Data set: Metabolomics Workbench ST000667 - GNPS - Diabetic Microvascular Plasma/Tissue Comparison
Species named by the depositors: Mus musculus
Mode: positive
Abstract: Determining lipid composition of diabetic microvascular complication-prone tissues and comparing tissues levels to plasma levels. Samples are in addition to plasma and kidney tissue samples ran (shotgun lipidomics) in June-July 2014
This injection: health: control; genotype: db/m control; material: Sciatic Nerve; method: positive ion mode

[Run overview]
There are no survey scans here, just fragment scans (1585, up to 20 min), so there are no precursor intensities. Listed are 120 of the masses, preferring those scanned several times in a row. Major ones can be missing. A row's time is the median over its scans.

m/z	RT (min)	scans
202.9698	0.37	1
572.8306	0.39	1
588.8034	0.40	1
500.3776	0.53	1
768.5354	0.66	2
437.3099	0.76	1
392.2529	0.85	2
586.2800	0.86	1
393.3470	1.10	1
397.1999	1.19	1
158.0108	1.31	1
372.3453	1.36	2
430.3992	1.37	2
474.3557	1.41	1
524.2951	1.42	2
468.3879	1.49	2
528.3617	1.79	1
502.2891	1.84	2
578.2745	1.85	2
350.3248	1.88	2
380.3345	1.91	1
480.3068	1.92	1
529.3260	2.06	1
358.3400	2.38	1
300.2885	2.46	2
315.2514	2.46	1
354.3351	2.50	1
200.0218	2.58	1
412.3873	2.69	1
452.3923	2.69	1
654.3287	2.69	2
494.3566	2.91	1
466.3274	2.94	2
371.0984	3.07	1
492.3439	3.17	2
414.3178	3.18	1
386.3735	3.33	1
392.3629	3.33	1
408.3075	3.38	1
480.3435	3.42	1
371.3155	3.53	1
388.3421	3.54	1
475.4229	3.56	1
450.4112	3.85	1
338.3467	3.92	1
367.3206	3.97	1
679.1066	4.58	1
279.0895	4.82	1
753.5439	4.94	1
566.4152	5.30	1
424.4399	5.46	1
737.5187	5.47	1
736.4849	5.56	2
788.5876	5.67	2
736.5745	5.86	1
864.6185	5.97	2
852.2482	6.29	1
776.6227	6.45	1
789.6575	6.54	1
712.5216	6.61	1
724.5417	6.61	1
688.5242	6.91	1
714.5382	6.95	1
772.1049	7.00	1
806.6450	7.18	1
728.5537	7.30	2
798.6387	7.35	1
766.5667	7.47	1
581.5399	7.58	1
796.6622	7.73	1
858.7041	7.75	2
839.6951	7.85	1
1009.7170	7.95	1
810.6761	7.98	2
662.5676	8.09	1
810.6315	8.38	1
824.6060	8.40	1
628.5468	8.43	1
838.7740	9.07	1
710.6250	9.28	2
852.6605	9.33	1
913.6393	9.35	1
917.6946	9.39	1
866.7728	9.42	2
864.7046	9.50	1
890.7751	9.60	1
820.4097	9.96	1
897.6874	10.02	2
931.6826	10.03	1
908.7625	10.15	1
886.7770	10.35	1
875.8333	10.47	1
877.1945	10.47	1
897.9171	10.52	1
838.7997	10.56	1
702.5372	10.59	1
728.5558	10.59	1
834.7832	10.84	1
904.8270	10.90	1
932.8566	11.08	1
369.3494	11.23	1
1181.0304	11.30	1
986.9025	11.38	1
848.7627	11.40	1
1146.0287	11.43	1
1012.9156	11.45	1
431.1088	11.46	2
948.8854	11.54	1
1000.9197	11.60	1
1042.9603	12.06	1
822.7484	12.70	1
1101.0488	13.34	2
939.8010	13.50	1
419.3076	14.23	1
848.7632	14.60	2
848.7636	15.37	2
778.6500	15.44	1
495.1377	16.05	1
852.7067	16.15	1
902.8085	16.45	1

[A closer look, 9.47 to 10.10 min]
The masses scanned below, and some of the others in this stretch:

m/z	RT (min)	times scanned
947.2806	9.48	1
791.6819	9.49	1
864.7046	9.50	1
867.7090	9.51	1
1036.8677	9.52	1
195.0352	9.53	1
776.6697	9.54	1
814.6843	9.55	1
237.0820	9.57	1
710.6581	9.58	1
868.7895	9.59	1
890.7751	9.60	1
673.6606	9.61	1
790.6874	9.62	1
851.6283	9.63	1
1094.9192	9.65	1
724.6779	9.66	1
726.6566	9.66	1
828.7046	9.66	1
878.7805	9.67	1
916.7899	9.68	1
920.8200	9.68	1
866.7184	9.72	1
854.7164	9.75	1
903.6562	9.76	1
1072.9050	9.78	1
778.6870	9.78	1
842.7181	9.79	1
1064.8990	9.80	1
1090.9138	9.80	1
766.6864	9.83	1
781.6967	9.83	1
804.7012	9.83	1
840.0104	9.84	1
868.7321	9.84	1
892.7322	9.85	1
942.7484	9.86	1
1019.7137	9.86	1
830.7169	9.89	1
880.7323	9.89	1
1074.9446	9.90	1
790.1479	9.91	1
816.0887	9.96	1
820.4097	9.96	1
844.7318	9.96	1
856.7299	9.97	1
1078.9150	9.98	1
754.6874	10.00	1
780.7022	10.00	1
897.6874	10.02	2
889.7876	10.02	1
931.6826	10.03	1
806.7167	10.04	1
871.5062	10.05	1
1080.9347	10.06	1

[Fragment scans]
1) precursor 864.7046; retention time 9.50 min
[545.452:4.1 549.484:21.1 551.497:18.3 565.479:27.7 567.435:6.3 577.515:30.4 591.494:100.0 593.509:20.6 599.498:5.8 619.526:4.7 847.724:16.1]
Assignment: Ion formula C55H94NO6+; adduct and structure open. A better scan would help confirm this.

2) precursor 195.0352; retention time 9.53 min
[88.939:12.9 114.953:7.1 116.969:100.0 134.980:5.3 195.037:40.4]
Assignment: Likely inorganic or metal-containing ion. Confidence 0.80.

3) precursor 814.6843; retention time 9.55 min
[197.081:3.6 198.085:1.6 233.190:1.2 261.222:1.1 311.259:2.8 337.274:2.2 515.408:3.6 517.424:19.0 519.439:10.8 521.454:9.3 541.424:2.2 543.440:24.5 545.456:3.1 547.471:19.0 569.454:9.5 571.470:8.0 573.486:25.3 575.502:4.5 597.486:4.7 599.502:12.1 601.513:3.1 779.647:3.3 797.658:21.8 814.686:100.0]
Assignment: Level 4: C51H92NO6+.
Assigned peaks:
  m/z 197.081 C10H13O4+
  m/z 233.190 C16H25O+
  m/z 261.222 C18H29O+
  m/z 311.259 C19H35O3+
  m/z 337.274 C21H37O3+
  m/z 515.408 C33H55O4+
  m/z 517.424 C33H57O4+
  m/z 519.439 C33H59O4+
  m/z 521.454 C33H61O4+
  m/z 541.424 C35H57O4+
  m/z 543.440 C35H59O4+
  m/z 545.456 C35H61O4+
  m/z 547.471 C35H63O4+
  m/z 569.454 C37H61O4+
  m/z 571.470 C37H63O4+
  m/z 573.486 C37H65O4+
  m/z 575.502 C37H67O4+
  m/z 597.486 C39H65O4+
  m/z 599.502 C39H67O4+
  m/z 814.686 C51H92NO6+ precursor

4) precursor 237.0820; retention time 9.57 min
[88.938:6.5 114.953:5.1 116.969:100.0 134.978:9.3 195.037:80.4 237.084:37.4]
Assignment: Likely inorganic or metal-containing ion. Confidence 0.93.

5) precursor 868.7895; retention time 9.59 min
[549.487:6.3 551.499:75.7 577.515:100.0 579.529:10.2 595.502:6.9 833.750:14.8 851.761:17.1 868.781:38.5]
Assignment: Tentative composition C53H106NO7+.

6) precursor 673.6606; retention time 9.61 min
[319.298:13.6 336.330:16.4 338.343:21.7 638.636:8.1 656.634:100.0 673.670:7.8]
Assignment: Formula candidates: C44H85N2O2+ 0.51. Assuming C44H85N2O2+: fragments: 656.634 C44H82NO2+, 338.343 C22H44NO+, 319.298 C22H39O+.

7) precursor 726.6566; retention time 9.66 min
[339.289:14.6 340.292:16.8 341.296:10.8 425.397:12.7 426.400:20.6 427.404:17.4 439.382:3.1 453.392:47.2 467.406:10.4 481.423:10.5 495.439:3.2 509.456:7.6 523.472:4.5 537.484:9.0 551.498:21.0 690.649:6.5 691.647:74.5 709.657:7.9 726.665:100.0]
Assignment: Ion formula C44H88NO6+; adduct and structure open. Confidence 0.92. Class: Glycerolipids. A better scan would help confirm this.
Assigned peaks:
  m/z 339.289 C21H39O3+
  m/z 425.397 C27H53O3+
  m/z 439.382 C27H51O4+
  m/z 453.392 C28H53O4+
  m/z 481.423 C30H57O4+
  m/z 495.439 C31H59O4+
  m/z 509.456 C32H61O4+
  m/z 523.472 C33H63O4+
  m/z 726.665 C44H88NO6+ precursor

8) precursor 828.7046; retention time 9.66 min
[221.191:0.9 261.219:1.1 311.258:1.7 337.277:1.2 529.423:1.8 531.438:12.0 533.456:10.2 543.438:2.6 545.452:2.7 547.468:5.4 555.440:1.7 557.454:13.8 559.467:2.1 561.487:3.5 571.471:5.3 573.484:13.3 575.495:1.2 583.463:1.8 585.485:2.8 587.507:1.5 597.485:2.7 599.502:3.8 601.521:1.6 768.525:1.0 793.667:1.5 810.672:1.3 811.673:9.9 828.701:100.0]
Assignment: Level 4: C52H94NO6+.
Assigned peaks:
  m/z 221.191 C15H25O+
  m/z 311.258 C19H35O3+
  m/z 529.423 C34H57O4+
  m/z 531.438 C34H59O4+
  m/z 533.456 C34H61O4+
  m/z 543.438 C35H59O4+
  m/z 555.440 C36H59O4+
  m/z 557.454 C36H61O4+
  m/z 561.487 C36H65O4+
  m/z 571.471 C37H63O4+
  m/z 583.463 C37H61NO4+•
  m/z 585.485 C38H65O4+
  m/z 587.507 C38H67O4+
  m/z 597.485 C39H65O4+
  m/z 599.502 C39H67O4+
  m/z 601.521 C39H69O4+
  m/z 793.667 C52H89O5+
  m/z 828.701 C52H94NO6+ precursor

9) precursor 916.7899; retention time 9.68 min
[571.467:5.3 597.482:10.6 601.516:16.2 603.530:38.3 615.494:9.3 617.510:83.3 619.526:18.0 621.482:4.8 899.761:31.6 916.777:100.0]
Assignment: Ion formula C55H107NNaO7+; adduct and structure open. Another ion of the same compound would help confirm this. Confidence 0.94.
Assigned peaks:
  m/z 571.467 C35H64NaO4+
  m/z 601.516 C37H70NaO4+
  m/z 603.530 C37H72NaO4+
  m/z 615.494 C37H68NaO5+
  m/z 617.510 C37H70NaO5+
  m/z 619.526 C37H72NaO5+

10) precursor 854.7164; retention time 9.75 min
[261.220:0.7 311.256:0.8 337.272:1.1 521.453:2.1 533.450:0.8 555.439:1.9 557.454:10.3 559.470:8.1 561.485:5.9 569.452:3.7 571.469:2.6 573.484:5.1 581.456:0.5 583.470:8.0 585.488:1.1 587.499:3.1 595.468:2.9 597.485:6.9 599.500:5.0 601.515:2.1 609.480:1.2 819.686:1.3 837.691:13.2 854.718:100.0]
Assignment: Ion formula C54H96NO6+; adduct and structure open. Confidence 0.98.
Assigned peaks:
  m/z 337.272 C21H37O3+
  m/z 555.439 C36H59O4+
  m/z 557.454 C36H61O4+
  m/z 559.470 C36H63O4+
  m/z 561.485 C36H65O4+
  m/z 571.469 C37H63O4+
  m/z 581.456 C38H61O4+
  m/z 583.470 C38H63O4+
  m/z 585.488 C38H65O4+
  m/z 597.485 C39H65O4+
  m/z 819.686 C54H91O5+
  m/z 854.718 C54H96NO6+ precursor

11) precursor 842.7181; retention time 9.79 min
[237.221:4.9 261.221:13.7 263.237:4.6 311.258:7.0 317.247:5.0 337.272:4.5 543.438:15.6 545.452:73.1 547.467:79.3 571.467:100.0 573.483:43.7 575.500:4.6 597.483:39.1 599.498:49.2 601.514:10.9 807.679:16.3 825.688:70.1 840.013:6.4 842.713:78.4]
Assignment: The ion is best explained as C53H96NO6+.
Assigned peaks:
  m/z 237.221 C16H29O+
  m/z 261.221 C18H29O+
  m/z 263.237 C18H31O+
  m/z 311.258 C19H35O3+
  m/z 317.247 C21H33O2+
  m/z 337.272 C21H37O3+
  m/z 543.438 C35H59O4+

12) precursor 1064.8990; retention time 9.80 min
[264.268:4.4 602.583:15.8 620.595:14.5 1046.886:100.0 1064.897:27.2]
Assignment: Tentative composition C64H122NO10+. Another ion of the same compound would help confirm this.

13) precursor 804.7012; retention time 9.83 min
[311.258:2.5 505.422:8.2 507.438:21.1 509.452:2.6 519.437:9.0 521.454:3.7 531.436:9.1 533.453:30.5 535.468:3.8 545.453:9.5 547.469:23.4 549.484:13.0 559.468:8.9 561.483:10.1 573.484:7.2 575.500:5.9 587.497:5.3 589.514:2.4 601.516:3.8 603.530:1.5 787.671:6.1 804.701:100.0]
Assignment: Level 4: C50H94NO6+.
Assigned peaks:
  m/z 311.258 C19H35O3+
  m/z 521.454 C33H61O4+
  m/z 575.500 C37H67O4+
  m/z 601.516 C39H69O4+
  m/z 804.701 C50H94NO6+ precursor

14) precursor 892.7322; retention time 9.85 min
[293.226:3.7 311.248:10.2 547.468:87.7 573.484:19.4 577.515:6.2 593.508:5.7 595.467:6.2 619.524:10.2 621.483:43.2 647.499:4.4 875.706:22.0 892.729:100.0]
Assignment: Formula only (level 4): ion C57H98NO6+; adduct uncertain.
Assigned peaks:
  m/z 293.226 C22H29+

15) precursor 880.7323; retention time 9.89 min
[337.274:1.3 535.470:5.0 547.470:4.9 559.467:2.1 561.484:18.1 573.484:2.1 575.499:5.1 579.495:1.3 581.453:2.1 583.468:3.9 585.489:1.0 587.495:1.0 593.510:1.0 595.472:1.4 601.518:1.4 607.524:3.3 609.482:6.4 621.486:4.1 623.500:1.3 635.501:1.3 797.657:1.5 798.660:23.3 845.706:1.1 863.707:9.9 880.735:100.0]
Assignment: Tentative composition C56H98NO6+.

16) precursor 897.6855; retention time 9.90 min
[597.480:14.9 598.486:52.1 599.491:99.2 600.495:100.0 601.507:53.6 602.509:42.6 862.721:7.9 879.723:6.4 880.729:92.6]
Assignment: Tentative composition C57H94NaO6+. Another ion of the same compound would help confirm this.

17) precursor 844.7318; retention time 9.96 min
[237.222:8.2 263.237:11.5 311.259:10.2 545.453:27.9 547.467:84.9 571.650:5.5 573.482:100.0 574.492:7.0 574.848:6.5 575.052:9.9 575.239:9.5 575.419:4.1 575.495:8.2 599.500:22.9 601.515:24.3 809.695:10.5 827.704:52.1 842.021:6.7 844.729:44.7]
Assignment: Ion formula C53H98NO6+; adduct and structure open. A better scan would help confirm this.

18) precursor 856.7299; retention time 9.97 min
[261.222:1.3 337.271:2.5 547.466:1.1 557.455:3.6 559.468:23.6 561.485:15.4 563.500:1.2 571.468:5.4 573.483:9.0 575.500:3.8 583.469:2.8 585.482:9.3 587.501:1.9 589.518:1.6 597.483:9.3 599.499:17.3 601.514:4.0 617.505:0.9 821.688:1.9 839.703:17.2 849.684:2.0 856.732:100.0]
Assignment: Formula only (level 4): ion C54H98NO6+; adduct uncertain.
Assigned peaks:
  m/z 261.222 C18H29O+
  m/z 557.455 C36H61O4+
  m/z 561.485 C36H65O4+
  m/z 575.500 C37H67O4+
  m/z 583.469 C38H63O4+
  m/z 587.501 C38H67O4+
  m/z 589.518 C38H69O4+
  m/z 856.732 C54H98NO6+ precursor

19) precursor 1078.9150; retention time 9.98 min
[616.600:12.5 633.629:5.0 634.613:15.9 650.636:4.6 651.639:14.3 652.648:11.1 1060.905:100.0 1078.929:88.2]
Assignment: Tentative composition C64H125N3O7P+. Another ion of the same compound would help confirm this.

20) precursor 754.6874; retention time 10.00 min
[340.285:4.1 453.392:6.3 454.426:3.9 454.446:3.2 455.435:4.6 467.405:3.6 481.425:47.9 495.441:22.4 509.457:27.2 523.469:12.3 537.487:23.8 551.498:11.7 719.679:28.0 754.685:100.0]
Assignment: Precursor ion composition C46H92NO6+; no structure assigned.
Assigned peaks:
  m/z 340.285 C20H38NO3+
  m/z 453.392 C28H53O4+
  m/z 454.426 C28H56NO3+
  m/z 481.425 C30H57O4+
  m/z 495.441 C31H59O4+
  m/z 509.457 C32H61O4+
  m/z 537.487 C34H65O4+
  m/z 754.685 C46H92NO6+ precursor

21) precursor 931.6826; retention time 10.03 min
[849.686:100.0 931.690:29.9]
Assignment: A weak lead: PC 46:8, C54H92NO8P, [M+NH4]+. A better scan would help confirm this. Confidence 0.67.
Assigned peaks:
  m/z 849.686 C50H94N2O6P+
  m/z 931.690 C54H96N2O8P+ precursor

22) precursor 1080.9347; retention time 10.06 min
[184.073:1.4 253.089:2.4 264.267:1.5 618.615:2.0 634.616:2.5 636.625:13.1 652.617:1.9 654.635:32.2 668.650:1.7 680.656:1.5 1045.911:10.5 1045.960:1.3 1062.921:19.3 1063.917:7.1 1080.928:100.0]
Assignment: Precursor loses NH3 to 1063.917, H2O + NH3 to 1045.911.

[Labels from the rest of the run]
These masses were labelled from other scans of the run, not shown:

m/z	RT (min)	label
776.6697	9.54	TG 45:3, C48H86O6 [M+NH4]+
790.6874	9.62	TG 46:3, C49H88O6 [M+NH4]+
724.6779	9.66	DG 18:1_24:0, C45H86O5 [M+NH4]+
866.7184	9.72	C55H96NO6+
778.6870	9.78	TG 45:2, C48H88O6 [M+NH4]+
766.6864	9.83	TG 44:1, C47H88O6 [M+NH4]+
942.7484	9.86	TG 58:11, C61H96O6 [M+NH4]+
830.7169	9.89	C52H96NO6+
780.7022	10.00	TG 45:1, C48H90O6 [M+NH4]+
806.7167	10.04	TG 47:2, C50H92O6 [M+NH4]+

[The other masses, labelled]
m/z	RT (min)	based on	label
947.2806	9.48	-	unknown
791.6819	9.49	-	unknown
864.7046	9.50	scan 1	probably C55H94NO6+
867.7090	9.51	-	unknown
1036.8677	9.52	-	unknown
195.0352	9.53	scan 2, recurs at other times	probably an inorganic or metal-containing ion (perhaps background, or a peak's tail)
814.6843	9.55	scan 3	C51H92NO6+
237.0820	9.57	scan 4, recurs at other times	probably an inorganic or metal-containing ion (perhaps background, or a peak's tail)
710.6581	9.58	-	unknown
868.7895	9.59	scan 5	tentatively C53H106NO7+
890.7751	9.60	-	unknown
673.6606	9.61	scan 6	unknown
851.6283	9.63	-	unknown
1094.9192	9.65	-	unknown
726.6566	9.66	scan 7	probably C44H88NO6+
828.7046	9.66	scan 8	C52H94NO6+
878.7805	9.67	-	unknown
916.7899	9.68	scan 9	probably C55H107NNaO7+
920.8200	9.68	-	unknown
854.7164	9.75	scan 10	C54H96NO6+
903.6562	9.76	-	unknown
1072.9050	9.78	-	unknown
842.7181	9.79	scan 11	C53H96NO6+
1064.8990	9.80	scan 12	tentatively C64H122NO10+
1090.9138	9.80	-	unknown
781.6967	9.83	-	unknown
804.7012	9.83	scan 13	C50H94NO6+
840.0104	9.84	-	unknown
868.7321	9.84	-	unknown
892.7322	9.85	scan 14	C57H98NO6+
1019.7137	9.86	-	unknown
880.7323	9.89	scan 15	tentatively C56H98NO6+
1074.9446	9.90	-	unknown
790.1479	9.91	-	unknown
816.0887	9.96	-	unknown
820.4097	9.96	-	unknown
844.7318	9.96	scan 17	probably C53H98NO6+
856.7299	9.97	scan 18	C54H98NO6+
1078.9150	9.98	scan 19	tentatively C64H125N3O7P+
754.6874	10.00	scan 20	C46H92NO6+
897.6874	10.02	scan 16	tentatively C57H94NaO6+
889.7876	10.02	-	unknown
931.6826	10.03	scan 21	tentatively PC 46:8, C54H92NO8P [M+NH4]+
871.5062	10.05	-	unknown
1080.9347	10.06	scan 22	unknown